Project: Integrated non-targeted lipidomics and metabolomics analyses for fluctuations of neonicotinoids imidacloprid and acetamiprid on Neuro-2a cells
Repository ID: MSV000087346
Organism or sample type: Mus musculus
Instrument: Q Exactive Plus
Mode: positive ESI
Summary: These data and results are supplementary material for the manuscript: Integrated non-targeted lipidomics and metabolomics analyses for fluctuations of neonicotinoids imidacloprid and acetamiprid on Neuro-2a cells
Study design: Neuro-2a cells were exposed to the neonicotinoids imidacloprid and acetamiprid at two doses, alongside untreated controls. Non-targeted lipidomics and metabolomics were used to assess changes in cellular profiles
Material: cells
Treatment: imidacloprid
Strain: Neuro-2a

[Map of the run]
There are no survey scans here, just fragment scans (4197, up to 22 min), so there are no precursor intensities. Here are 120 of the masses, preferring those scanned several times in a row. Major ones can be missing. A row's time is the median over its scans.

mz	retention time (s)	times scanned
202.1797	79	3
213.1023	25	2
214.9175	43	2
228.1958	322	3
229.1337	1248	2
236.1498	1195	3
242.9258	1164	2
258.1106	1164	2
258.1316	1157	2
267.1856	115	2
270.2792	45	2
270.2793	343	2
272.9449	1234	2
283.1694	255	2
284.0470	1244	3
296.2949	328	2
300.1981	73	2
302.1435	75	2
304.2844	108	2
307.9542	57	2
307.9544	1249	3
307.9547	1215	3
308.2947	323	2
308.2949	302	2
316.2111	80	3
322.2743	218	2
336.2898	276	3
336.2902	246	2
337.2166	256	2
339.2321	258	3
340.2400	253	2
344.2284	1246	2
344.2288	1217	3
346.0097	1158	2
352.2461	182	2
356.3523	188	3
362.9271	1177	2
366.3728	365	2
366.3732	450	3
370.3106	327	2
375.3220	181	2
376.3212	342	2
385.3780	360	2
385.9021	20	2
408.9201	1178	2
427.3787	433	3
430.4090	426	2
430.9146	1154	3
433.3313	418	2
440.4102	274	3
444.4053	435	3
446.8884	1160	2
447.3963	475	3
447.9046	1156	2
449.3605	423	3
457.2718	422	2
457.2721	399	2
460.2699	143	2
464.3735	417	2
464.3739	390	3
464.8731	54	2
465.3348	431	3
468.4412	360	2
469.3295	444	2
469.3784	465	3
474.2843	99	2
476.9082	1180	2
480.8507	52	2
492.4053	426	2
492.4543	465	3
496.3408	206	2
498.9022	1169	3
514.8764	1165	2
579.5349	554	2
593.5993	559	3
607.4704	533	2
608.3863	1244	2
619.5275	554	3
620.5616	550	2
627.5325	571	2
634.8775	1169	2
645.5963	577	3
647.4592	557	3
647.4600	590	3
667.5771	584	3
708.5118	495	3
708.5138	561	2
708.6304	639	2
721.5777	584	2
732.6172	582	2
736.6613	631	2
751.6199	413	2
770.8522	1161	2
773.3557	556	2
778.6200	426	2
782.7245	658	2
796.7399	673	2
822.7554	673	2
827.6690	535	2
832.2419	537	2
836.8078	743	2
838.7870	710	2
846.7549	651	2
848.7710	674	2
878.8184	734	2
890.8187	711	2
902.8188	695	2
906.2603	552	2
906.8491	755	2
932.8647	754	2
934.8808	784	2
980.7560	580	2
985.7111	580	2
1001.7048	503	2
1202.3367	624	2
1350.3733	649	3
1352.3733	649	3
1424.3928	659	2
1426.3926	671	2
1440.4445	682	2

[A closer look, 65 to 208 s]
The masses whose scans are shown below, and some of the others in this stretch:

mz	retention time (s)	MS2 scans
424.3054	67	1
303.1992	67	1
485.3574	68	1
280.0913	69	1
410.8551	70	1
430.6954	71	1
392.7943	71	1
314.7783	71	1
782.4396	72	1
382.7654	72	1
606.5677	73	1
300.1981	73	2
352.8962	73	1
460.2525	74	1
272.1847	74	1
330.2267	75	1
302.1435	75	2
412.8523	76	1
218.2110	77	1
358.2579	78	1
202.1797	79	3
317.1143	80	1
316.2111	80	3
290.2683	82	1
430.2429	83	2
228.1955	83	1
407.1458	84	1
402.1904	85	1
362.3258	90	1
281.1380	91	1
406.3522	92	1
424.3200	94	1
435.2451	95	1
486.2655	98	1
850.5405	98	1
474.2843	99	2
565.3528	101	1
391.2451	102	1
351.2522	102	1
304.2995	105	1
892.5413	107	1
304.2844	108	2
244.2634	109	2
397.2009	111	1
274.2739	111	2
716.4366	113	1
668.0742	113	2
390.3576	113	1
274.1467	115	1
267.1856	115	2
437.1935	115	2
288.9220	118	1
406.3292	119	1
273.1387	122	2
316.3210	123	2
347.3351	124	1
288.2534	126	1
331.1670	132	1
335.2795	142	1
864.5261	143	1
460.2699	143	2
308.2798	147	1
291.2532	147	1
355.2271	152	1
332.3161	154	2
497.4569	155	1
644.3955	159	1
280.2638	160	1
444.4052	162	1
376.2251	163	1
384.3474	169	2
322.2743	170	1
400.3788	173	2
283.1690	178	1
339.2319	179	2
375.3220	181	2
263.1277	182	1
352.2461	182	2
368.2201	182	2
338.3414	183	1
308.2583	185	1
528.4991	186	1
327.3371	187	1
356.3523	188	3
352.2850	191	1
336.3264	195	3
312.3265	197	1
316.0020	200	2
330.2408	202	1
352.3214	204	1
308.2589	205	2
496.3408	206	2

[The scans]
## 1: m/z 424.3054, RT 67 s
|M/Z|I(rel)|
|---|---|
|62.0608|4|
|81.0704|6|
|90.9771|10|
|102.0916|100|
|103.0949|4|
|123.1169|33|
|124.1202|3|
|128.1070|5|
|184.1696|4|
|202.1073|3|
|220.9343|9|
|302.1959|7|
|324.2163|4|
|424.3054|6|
Ion C24H42NO5+, likely [M+H]+ of C24H41NO5; structure open.
Peak formulas, by exact mass:
81.0704 = C6H9+
102.0916 = C5H12NO+
128.1070 = C7H14NO+
424.3054 = C24H42NO5+ precursor

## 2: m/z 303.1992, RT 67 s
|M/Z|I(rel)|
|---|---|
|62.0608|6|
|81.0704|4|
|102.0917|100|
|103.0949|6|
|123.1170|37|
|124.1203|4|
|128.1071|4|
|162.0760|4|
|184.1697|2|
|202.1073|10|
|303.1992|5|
Ion C15H28NO5+, likely [M+H]+ of C15H27NO5; structure open. The selected precursor is its M+1 isotope peak.

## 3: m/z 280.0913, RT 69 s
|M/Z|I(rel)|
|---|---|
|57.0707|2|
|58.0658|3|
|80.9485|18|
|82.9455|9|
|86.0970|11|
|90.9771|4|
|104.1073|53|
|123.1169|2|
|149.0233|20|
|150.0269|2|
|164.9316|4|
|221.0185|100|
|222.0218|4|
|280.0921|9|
Glycero-3-phosphocholine, C[N+](C)(C)CCOP(=O)([O-])OCC(O)CO or a close isomer (C8H20NO6P, [M+Na]+).
Chance of each structure for C8H20NO6P [M+Na]+:
0.44 Glycero-3-phosphocholine, C[N+](C)(C)CCOP(=O)([O-])OCC(O)CO
0.04 beta-glycerylphosphocholine, C[N+](C)(C)CCOP(=O)([O-])OC(CO)CO
0.52 not listed
Peak formulas, by exact mass:
86.0970 = C5H12N+
104.1073 = C5H14NO+
221.0185 = C5H11NaO6P+
280.0921 = C8H20NNaO6P+ precursor

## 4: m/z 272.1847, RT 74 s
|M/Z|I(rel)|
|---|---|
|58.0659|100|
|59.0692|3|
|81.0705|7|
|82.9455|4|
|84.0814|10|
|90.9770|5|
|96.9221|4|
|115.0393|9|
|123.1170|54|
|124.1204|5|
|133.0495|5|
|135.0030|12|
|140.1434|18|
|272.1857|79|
Ion C14H26NO4+, likely [M+H]+ of C14H25NO4; structure open.
Chance of each structure for C14H25NO4 [M+H]+:
0.25 COC(=O)CCC(=O)OC1CC(C)(C)NC(C)(C)C1
0.23 CC1(C)CC(OC(=O)CCCC(=O)O)CC(C)(C)N1
0.04 CC(CC(=O)OC1CC(C)(C)NC(C)(C)C1)C(=O)O
0.48 not listed
Peak formulas, by exact mass:
58.0659 = C3H8N+
81.0705 = C6H9+
84.0814 = C5H10N+
115.0393 = C5H7O3+
133.0495 = C5H9O4+
140.1434 = C9H18N+
272.1857 = C14H26NO4+ precursor

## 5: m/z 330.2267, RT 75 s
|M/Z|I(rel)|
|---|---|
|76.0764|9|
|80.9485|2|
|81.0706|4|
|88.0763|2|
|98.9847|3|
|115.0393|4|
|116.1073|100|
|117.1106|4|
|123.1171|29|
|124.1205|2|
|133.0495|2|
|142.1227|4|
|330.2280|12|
Ion C17H32NO5+, likely [M+H]+ of C17H31NO5; structure open.
Chance of each structure for C17H31NO5 [M+H]+:
0.09 COCCN1C(C)(C)CC(OC(=O)CCCC(=O)O)CC1(C)C (in silico)
0.06 COCCN1C(C)(C)CC(OC(=O)CCC(=O)OC)CC1(C)C (in silico)
0.85 not listed
Peak formulas, by exact mass:
76.0764 = C3H10NO+
115.0393 = C5H7O3+
116.1073 = C6H14NO+
330.2280 = C17H32NO5+ precursor

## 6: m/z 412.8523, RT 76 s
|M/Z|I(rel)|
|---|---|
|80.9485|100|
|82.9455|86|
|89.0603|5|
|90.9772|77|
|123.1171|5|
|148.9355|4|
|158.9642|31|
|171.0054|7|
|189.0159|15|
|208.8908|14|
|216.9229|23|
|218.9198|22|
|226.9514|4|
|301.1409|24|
Reads as inorganic or metal-containing ion.

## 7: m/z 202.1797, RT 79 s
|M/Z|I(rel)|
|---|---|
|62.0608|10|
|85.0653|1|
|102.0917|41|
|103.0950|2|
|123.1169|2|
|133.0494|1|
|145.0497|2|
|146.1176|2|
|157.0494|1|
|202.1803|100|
Likely 4-Hydroxy-1-(2-hydroxyethyl)-2,2,6,6-tetramethylpiperidine, CC1(C)CC(O)CC(C)(C)N1CCO (C11H23NO2, [M+H]+).
Chance of each structure for C11H23NO2 [M+H]+:
0.78 4-Hydroxy-1-(2-hydroxyethyl)-2,2,6,6-tetramethylpiperidine, CC1(C)CC(O)CC(C)(C)N1CCO
0.04 1-(2-hydroxyethyl)-2,2,5,6-tetramethylpiperidin-4-ol, CC1C(O)CC(C)(C)N(CCO)C1C
0.04 1-(2-hydroxyethyl)-2,2,5,5-tetramethylpiperidin-4-ol, CC1(C)CN(CCO)C(C)(C)CC1O
0.14 not listed
Peak formulas, by exact mass:
62.0608 = C2H8NO+
102.0917 = C5H12NO+
146.1176 = C7H16NO2+
202.1803 = C11H24NO2+ precursor

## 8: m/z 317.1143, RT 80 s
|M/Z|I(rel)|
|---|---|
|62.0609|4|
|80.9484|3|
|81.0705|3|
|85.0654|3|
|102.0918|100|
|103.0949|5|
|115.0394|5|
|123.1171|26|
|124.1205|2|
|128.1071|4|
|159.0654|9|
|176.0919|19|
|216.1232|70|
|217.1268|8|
Fragments with one fitting formula: 115.0394 C5H7O3+, 102.0918 C5H12NO+. Formula: undetermined. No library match.

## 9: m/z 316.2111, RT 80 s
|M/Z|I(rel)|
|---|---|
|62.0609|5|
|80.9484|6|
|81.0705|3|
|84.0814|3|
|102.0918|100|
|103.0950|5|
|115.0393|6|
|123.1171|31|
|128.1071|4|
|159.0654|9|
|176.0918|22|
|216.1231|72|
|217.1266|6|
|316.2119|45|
Tentatively COC(=O)CCC(=O)OCCN1C(C)(C)CC(O)CC1(C)C (C16H29NO5, [M+H]+).
Chance of each structure for C16H29NO5 [M+H]+:
0.62 COC(=O)CCC(=O)OCCN1C(C)(C)CC(O)CC1(C)C
0.07 C=C(CC(=O)OC)OOCCN1C(C)(C)CC(O)CC1(C)C
0.05 COC(=O)CCC(=O)OCCN1C(C)(C)CCC(O)C1(C)C
0.26 not listed
Peak formulas, by exact mass:
62.0609 = C2H8NO+
102.0918 = C5H12NO+
115.0393 = C5H7O3+
128.1071 = C7H14NO+
159.0654 = C7H11O4+
176.0918 = C7H14NO4+
216.1231 = C10H18NO4+
316.2119 = C16H30NO5+ precursor

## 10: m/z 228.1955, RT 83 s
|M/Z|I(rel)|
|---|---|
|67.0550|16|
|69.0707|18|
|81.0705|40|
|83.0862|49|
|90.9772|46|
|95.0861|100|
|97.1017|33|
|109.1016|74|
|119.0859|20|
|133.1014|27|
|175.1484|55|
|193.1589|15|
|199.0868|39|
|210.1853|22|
Composition C13H26NO2+; not identified further.
Peak formulas, by exact mass:
67.0550 = C5H7+
69.0707 = C5H9+
81.0705 = C6H9+
83.0862 = C6H11+
95.0861 = C7H11+
97.1017 = C7H13+
109.1016 = C8H13+
119.0859 = C9H11+
133.1014 = C10H13+
175.1484 = C13H19+
193.1589 = C13H21O+
210.1853 = C13H24NO+

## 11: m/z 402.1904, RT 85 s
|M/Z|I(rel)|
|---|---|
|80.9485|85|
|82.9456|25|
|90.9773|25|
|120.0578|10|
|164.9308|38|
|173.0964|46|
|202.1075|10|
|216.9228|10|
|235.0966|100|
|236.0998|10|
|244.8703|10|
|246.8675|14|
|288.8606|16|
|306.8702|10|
Formula: undetermined. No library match.

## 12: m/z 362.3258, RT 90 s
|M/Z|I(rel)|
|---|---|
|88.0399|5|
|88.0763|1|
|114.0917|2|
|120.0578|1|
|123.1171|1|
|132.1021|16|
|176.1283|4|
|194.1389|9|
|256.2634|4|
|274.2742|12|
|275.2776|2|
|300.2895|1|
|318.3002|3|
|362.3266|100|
Ion C20H44NO4+, likely [M]+ of C20H44NO4; structure open.
Chance of each structure for C20H44NO4 [M]+:
0.20 CCCCCCCCCCCC[N+](CCO)(CCO)CCOCCO (in silico)
0.80 not listed
Peak formulas, by exact mass:
88.0399 = C3H6NO2+
88.0763 = C4H10NO+
114.0917 = C6H12NO+
132.1021 = C6H14NO2+
176.1283 = C8H18NO3+
194.1389 = C8H20NO4+
274.2742 = C16H36NO2+
318.3002 = C18H40NO3+
362.3266 = C20H44NO4+ precursor

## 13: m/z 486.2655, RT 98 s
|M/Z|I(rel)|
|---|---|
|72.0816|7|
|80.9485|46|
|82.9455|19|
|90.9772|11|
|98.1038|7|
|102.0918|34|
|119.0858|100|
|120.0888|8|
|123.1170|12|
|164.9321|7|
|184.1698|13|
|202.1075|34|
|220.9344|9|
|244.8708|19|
Fragments with one fitting formula: 119.0858 C9H11+, 102.0918 C5H12NO+, 72.0816 C4H10N+. Formula: undetermined. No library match.

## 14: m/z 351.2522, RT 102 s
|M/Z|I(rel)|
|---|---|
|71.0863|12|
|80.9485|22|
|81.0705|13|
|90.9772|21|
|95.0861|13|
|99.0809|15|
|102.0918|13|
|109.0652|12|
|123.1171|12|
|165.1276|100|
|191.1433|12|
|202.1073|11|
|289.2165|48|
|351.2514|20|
Composition C21H35O4+; not identified further.
Peak formulas, by exact mass:
71.0863 = C5H11+
81.0705 = C6H9+
95.0861 = C7H11+
99.0809 = C6H11O+
109.0652 = C7H9O+
165.1276 = C11H17O+
191.1433 = C13H19O+
289.2165 = C19H29O2+
351.2514 = C21H35O4+ precursor

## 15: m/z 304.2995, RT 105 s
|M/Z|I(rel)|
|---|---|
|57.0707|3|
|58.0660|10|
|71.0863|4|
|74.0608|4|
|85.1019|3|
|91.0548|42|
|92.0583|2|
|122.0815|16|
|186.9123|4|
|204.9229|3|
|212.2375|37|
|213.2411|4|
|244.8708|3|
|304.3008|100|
Benzododecinium, CCCCCCCCCCCC[N+](C)(C)Cc1ccccc1 or a close isomer (C21H38N, [M]+).
Peak formulas, by exact mass:
57.0707 = C4H9+
58.0660 = C3H8N+
71.0863 = C5H11+
85.1019 = C6H13+
91.0548 = C7H7+
212.2375 = C14H30N+
304.3008 = C21H38N+ precursor

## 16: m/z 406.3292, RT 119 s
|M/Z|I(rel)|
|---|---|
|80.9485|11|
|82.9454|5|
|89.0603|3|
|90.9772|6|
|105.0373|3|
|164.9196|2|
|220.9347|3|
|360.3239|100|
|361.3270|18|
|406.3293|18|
Composition C23H45NNaO3+; not identified further. This ion alone may not settle the call.
Peak formulas, by exact mass:
360.3239 = C22H43NNaO+
406.3293 = C23H45NNaO3+ precursor

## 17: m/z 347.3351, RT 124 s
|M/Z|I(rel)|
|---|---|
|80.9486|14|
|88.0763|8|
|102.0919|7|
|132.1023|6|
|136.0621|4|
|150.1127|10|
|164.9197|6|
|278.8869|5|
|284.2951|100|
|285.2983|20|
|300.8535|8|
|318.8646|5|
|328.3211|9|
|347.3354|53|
[M+H]+ of C20H43NO3; a weak lead is 2-[2-(2-hydroxyethoxy)ethyl-tetradecylamino]ethanol, CCCCCCCCCCCCCCN(CCO)CCOCCO or something close to it. The selected precursor is its M+1 isotope peak.

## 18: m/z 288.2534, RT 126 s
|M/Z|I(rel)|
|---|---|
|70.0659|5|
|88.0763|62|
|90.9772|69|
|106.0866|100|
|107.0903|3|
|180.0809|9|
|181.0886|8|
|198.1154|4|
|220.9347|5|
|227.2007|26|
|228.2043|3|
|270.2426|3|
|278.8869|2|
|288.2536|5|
Lauryl diethanolamide, CCCCCCCCCCCC(=O)N(CCO)CCO or a close isomer (C16H33NO3, [M+H]+). Class: Fatty Acyls.
Peak formulas, by exact mass:
70.0659 = C4H8N+
88.0763 = C4H10NO+
106.0866 = C4H12NO2+
227.2007 = C14H27O2+
288.2536 = C16H34NO3+ precursor

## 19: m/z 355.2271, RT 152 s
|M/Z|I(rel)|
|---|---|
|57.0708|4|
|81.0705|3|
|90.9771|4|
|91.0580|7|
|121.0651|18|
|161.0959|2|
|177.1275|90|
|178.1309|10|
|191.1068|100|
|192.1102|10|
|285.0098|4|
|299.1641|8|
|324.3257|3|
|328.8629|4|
Ion C23H31O3+, likely [M+H]+ of C23H30O3; structure open.
Chance of each structure for C23H30O3 [M+H]+:
0.14 Cc1cc(C(C)(C)C)cc(Cc2cc(C(C)(C)C)cc(C=O)c2O)c1O
0.86 not listed
Peak formulas, by exact mass:
57.0708 = C4H9+
121.0651 = C8H9O+
177.1275 = C12H17O+
191.1068 = C12H15O2+
299.1641 = C19H23O3+

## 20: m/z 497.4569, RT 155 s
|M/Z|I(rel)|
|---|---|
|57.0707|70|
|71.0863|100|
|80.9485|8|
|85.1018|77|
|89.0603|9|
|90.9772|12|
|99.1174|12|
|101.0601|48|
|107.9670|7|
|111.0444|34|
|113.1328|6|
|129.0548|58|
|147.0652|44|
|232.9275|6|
Best formula C31H60O4 as [M+H]+; not identified further.
Peak formulas, by exact mass:
57.0707 = C4H9+
71.0863 = C5H11+
85.1018 = C6H13+
99.1174 = C7H15+
101.0601 = C5H9O2+
111.0444 = C6H7O2+
113.1328 = C8H17+
129.0548 = C6H9O3+
147.0652 = C6H11O4+

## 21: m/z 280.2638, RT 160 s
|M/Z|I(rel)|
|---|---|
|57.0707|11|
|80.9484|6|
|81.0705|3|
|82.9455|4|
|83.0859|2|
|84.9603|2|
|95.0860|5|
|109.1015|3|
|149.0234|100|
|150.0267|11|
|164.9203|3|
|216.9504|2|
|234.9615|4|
Composition C18H34NO+; not identified further. A better scan would help confirm this. Much of the strong signal is not assigned to this ion.

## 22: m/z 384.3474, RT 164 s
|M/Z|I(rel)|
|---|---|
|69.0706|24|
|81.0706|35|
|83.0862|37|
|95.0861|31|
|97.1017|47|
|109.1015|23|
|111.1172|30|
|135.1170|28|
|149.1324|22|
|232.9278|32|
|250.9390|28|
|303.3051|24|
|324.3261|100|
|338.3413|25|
Composition C23H46NO3+; not identified further.
Peak formulas, by exact mass:
69.0706 = C5H9+
81.0706 = C6H9+
83.0862 = C6H11+
95.0861 = C7H11+
97.1017 = C7H13+
109.1015 = C8H13+
111.1172 = C8H15+
135.1170 = C10H15+
149.1324 = C11H17+
303.3051 = C22H39+
324.3261 = C21H42NO+

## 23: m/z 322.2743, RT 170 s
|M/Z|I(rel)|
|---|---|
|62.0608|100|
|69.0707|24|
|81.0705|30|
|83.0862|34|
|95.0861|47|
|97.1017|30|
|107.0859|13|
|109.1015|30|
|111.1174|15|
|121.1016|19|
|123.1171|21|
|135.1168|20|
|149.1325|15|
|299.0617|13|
Fragments are those of a N-acylethanolamine. Mass fits NAE 18:3, C20H35NO2, as [M+H]+.
Peak formulas, by exact mass:
62.0608 = C2H8NO+
69.0707 = C5H9+
81.0705 = C6H9+
83.0862 = C6H11+
95.0861 = C7H11+
97.1017 = C7H13+
107.0859 = C8H11+
109.1015 = C8H13+
111.1174 = C8H15+
121.1016 = C9H13+
135.1168 = C10H15+
149.1325 = C11H17+

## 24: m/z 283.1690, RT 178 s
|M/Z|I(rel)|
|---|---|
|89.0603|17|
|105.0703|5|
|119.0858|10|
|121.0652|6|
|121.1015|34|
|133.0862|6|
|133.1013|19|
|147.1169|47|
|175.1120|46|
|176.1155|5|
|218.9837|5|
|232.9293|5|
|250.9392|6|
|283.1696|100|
Composition C19H23O2+; not identified further.
Peak formulas, by exact mass:
105.0703 = C8H9+
119.0858 = C9H11+
121.0652 = C8H9O+
121.1015 = C9H13+
133.1013 = C10H13+
147.1169 = C11H15+
175.1120 = C12H15O+
283.1696 = C19H23O2+ precursor

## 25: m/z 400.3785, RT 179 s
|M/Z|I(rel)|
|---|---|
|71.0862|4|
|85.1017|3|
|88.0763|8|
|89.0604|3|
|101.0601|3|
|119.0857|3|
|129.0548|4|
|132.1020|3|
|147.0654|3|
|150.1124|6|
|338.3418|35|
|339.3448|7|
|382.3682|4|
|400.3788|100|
Composition C24H50NO3+; not identified further.
Peak formulas, by exact mass:
71.0862 = C5H11+
85.1017 = C6H13+
88.0763 = C4H10NO+
101.0601 = C5H9O2+
119.0857 = C9H11+
129.0548 = C6H9O3+
132.1020 = C6H14NO2+
150.1124 = C6H16NO3+
338.3418 = C22H44NO+
382.3682 = C24H48NO2+
400.3788 = C24H50NO3+ precursor

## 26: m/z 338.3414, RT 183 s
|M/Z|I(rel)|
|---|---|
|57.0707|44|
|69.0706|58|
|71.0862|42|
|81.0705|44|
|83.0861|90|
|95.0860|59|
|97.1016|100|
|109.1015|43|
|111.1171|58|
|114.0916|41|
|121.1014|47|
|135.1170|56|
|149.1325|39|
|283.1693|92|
Composition C22H44NO+; not identified further.
Peak formulas, by exact mass:
57.0707 = C4H9+
69.0706 = C5H9+
71.0862 = C5H11+
81.0705 = C6H9+
83.0861 = C6H11+
95.0860 = C7H11+
97.1016 = C7H13+
109.1015 = C8H13+
111.1171 = C8H15+
114.0916 = C6H12NO+
121.1014 = C9H13+
135.1170 = C10H15+
149.1325 = C11H17+

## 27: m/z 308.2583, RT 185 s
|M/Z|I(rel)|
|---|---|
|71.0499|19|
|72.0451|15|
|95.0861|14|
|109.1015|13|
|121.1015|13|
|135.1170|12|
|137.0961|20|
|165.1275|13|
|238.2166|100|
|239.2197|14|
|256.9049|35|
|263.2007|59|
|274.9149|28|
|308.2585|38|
Composition C19H34NO2+; not identified further.
Peak formulas, by exact mass:
71.0499 = C4H7O+
72.0451 = C3H6NO+
95.0861 = C7H11+
109.1015 = C8H13+
121.1015 = C9H13+
135.1170 = C10H15+
137.0961 = C9H13O+
165.1275 = C11H17O+
238.2166 = C15H28NO+
263.2007 = C17H27O2+
308.2585 = C19H34NO2+ precursor

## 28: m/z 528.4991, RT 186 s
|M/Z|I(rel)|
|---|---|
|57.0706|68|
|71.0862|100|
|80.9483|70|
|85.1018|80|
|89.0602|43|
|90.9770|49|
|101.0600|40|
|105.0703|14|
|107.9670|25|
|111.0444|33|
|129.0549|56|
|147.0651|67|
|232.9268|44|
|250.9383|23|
Composition C32H66NO4+; not identified further. This ion alone may not settle the call.
Peak formulas, by exact mass:
57.0706 = C4H9+
71.0862 = C5H11+
85.1018 = C6H13+
101.0600 = C5H9O2+
105.0703 = C8H9+
111.0444 = C6H7O2+
129.0549 = C6H9O3+
147.0651 = C6H11O4+

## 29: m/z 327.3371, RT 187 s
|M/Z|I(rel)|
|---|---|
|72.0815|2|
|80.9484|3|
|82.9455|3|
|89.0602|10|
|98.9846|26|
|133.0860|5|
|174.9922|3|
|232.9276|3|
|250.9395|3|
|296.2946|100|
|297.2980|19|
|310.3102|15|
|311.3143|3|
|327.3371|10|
Ion C20H43N2O+, likely [M+H]+ of C20H42N2O; structure open.

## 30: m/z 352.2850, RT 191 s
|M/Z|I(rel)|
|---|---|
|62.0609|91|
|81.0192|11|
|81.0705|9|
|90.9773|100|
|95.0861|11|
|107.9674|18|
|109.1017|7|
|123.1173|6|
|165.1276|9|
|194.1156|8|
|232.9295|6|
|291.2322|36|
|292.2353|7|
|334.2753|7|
Ion C21H38NO3+, likely [M+H]+ of C21H37NO3; structure open.
Peak formulas, by exact mass:
62.0609 = C2H8NO+
81.0705 = C6H9+
95.0861 = C7H11+
109.1017 = C8H13+
165.1276 = C11H17O+
291.2322 = C19H31O2+
334.2753 = C21H36NO2+

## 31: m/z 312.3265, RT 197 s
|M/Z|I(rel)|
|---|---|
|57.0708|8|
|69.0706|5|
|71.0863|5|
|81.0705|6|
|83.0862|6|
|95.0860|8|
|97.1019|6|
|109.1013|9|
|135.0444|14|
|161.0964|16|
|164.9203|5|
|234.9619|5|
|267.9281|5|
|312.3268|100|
Tentative composition C20H42NO+.

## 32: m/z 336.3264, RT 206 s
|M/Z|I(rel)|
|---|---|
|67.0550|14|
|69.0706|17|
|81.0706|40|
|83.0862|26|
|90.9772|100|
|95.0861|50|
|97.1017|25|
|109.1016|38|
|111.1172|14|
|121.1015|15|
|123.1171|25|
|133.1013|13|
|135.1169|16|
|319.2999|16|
Tentative composition C22H42NO+.
Peak formulas, by exact mass:
67.0550 = C5H7+
69.0706 = C5H9+
81.0706 = C6H9+
83.0862 = C6H11+
95.0861 = C7H11+
97.1017 = C7H13+
109.1016 = C8H13+
111.1172 = C8H15+
121.1015 = C9H13+
133.1013 = C10H13+
135.1169 = C10H15+
319.2999 = C22H39O+

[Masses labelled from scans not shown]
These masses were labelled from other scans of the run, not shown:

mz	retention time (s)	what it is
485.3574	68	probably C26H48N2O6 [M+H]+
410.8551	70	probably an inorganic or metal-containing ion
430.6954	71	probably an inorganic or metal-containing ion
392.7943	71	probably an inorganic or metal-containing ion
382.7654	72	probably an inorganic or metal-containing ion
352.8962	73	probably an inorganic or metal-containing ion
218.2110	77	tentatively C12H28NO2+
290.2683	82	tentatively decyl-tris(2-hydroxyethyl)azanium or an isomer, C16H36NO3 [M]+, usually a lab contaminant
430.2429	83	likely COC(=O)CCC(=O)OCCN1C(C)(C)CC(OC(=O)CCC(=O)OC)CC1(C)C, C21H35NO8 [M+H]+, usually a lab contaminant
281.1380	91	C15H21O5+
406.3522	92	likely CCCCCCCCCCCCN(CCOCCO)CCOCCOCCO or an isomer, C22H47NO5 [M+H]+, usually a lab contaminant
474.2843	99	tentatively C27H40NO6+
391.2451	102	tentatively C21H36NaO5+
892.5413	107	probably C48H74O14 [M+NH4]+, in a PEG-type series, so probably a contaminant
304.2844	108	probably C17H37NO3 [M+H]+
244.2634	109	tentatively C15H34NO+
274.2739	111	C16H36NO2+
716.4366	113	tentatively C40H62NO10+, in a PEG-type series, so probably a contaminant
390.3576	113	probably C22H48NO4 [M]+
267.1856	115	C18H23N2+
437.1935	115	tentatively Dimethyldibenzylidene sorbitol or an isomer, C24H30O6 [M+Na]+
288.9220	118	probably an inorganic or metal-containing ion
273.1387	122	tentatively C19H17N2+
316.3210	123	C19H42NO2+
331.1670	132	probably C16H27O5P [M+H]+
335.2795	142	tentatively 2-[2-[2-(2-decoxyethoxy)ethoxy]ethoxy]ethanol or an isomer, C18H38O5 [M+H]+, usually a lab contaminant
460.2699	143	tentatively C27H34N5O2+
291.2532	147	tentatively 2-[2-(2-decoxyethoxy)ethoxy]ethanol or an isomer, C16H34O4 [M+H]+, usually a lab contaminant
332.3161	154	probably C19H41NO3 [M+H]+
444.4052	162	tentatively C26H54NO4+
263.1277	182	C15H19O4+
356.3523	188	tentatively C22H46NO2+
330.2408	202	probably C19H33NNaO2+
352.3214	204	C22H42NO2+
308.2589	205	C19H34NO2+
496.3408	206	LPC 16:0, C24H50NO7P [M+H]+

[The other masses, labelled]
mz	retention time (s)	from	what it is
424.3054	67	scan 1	probably C24H41NO5 [M+H]+
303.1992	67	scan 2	perhaps an isotope peak of C15H28NO5+
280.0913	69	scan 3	Glycero-3-phosphocholine or an isomer, C8H20NO6P [M+Na]+
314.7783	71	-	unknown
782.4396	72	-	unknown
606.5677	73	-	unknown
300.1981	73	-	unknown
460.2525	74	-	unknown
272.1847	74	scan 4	probably C14H25NO4 [M+H]+
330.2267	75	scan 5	probably C17H31NO5 [M+H]+
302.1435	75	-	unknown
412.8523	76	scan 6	probably an inorganic or metal-containing ion
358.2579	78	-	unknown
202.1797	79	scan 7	likely 4-Hydroxy-1-(2-hydroxyethyl)-2,2,6,6-tetramethylpiperidine, C11H23NO2 [M+H]+, usually a lab contaminant
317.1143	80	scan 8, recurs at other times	unknown (perhaps background, or a peak's tail)
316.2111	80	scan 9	tentatively COC(=O)CCC(=O)OCCN1C(C)(C)CC(O)CC1(C)C, C16H29NO5 [M+H]+, usually a lab contaminant
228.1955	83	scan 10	C13H26NO2+
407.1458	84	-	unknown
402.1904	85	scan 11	unknown
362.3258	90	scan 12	probably C20H44NO4 [M]+
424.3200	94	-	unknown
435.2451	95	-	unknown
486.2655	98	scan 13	unknown
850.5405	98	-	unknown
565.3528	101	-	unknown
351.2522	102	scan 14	C21H35O4+
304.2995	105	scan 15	Benzododecinium or an isomer, C21H38N [M]+, usually a lab contaminant
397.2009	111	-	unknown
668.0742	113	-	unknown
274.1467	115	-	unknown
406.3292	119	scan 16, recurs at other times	probably C23H45NNaO3+ (perhaps background, or a peak's tail)
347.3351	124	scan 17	perhaps an isotope peak of C20H44NO3+
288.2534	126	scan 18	Lauryl diethanolamide or an isomer, C16H33NO3 [M+H]+, usually a lab contaminant
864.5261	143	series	probably a PEG-type polymer or detergent, in a series 44.026 Da apart in neutral mass
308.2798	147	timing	probably [M+NH4]+ of the molecule that gives 291.2532 (tentatively 2-[2-(2-decoxyethoxy)ethoxy]ethanol or an isomer), usually a lab contaminant
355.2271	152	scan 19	probably C23H30O3 [M+H]+
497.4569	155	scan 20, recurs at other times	probably C31H60O4 [M+H]+ (perhaps background, or a peak's tail)
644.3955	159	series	probably a PEG-type polymer or detergent, in a series 44.026 Da apart in neutral mass
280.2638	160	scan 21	probably C18H34NO+ (the spectrum may be mixed)
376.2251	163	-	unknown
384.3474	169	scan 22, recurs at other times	C23H46NO3+ (perhaps background, or a peak's tail)
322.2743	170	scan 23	NAE 18:3, C20H35NO2 [M+H]+
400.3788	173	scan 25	C24H50NO3+
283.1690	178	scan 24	C19H23O2+
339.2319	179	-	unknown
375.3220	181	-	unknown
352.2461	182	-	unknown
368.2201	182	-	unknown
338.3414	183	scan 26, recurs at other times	C22H44NO+ (perhaps background, or a peak's tail)
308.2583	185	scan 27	C19H34NO2+
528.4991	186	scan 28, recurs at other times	probably C32H66NO4+ (perhaps background, or a peak's tail)
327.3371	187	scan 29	probably C20H42N2O [M+H]+
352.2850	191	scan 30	probably C21H37NO3 [M+H]+
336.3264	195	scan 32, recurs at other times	tentatively C22H42NO+ (perhaps background, or a peak's tail)
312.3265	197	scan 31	tentatively C20H42NO+
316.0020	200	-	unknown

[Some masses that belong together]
- At 147 s, 2 masses probably come from one molecule, tentatively 2-[2-(2-decoxyethoxy)ethoxy]ethanol or an isomer (C16H34O4), usually a lab contaminant: 291.2532 [M+H]+ and 308.2798 [M+NH4]+.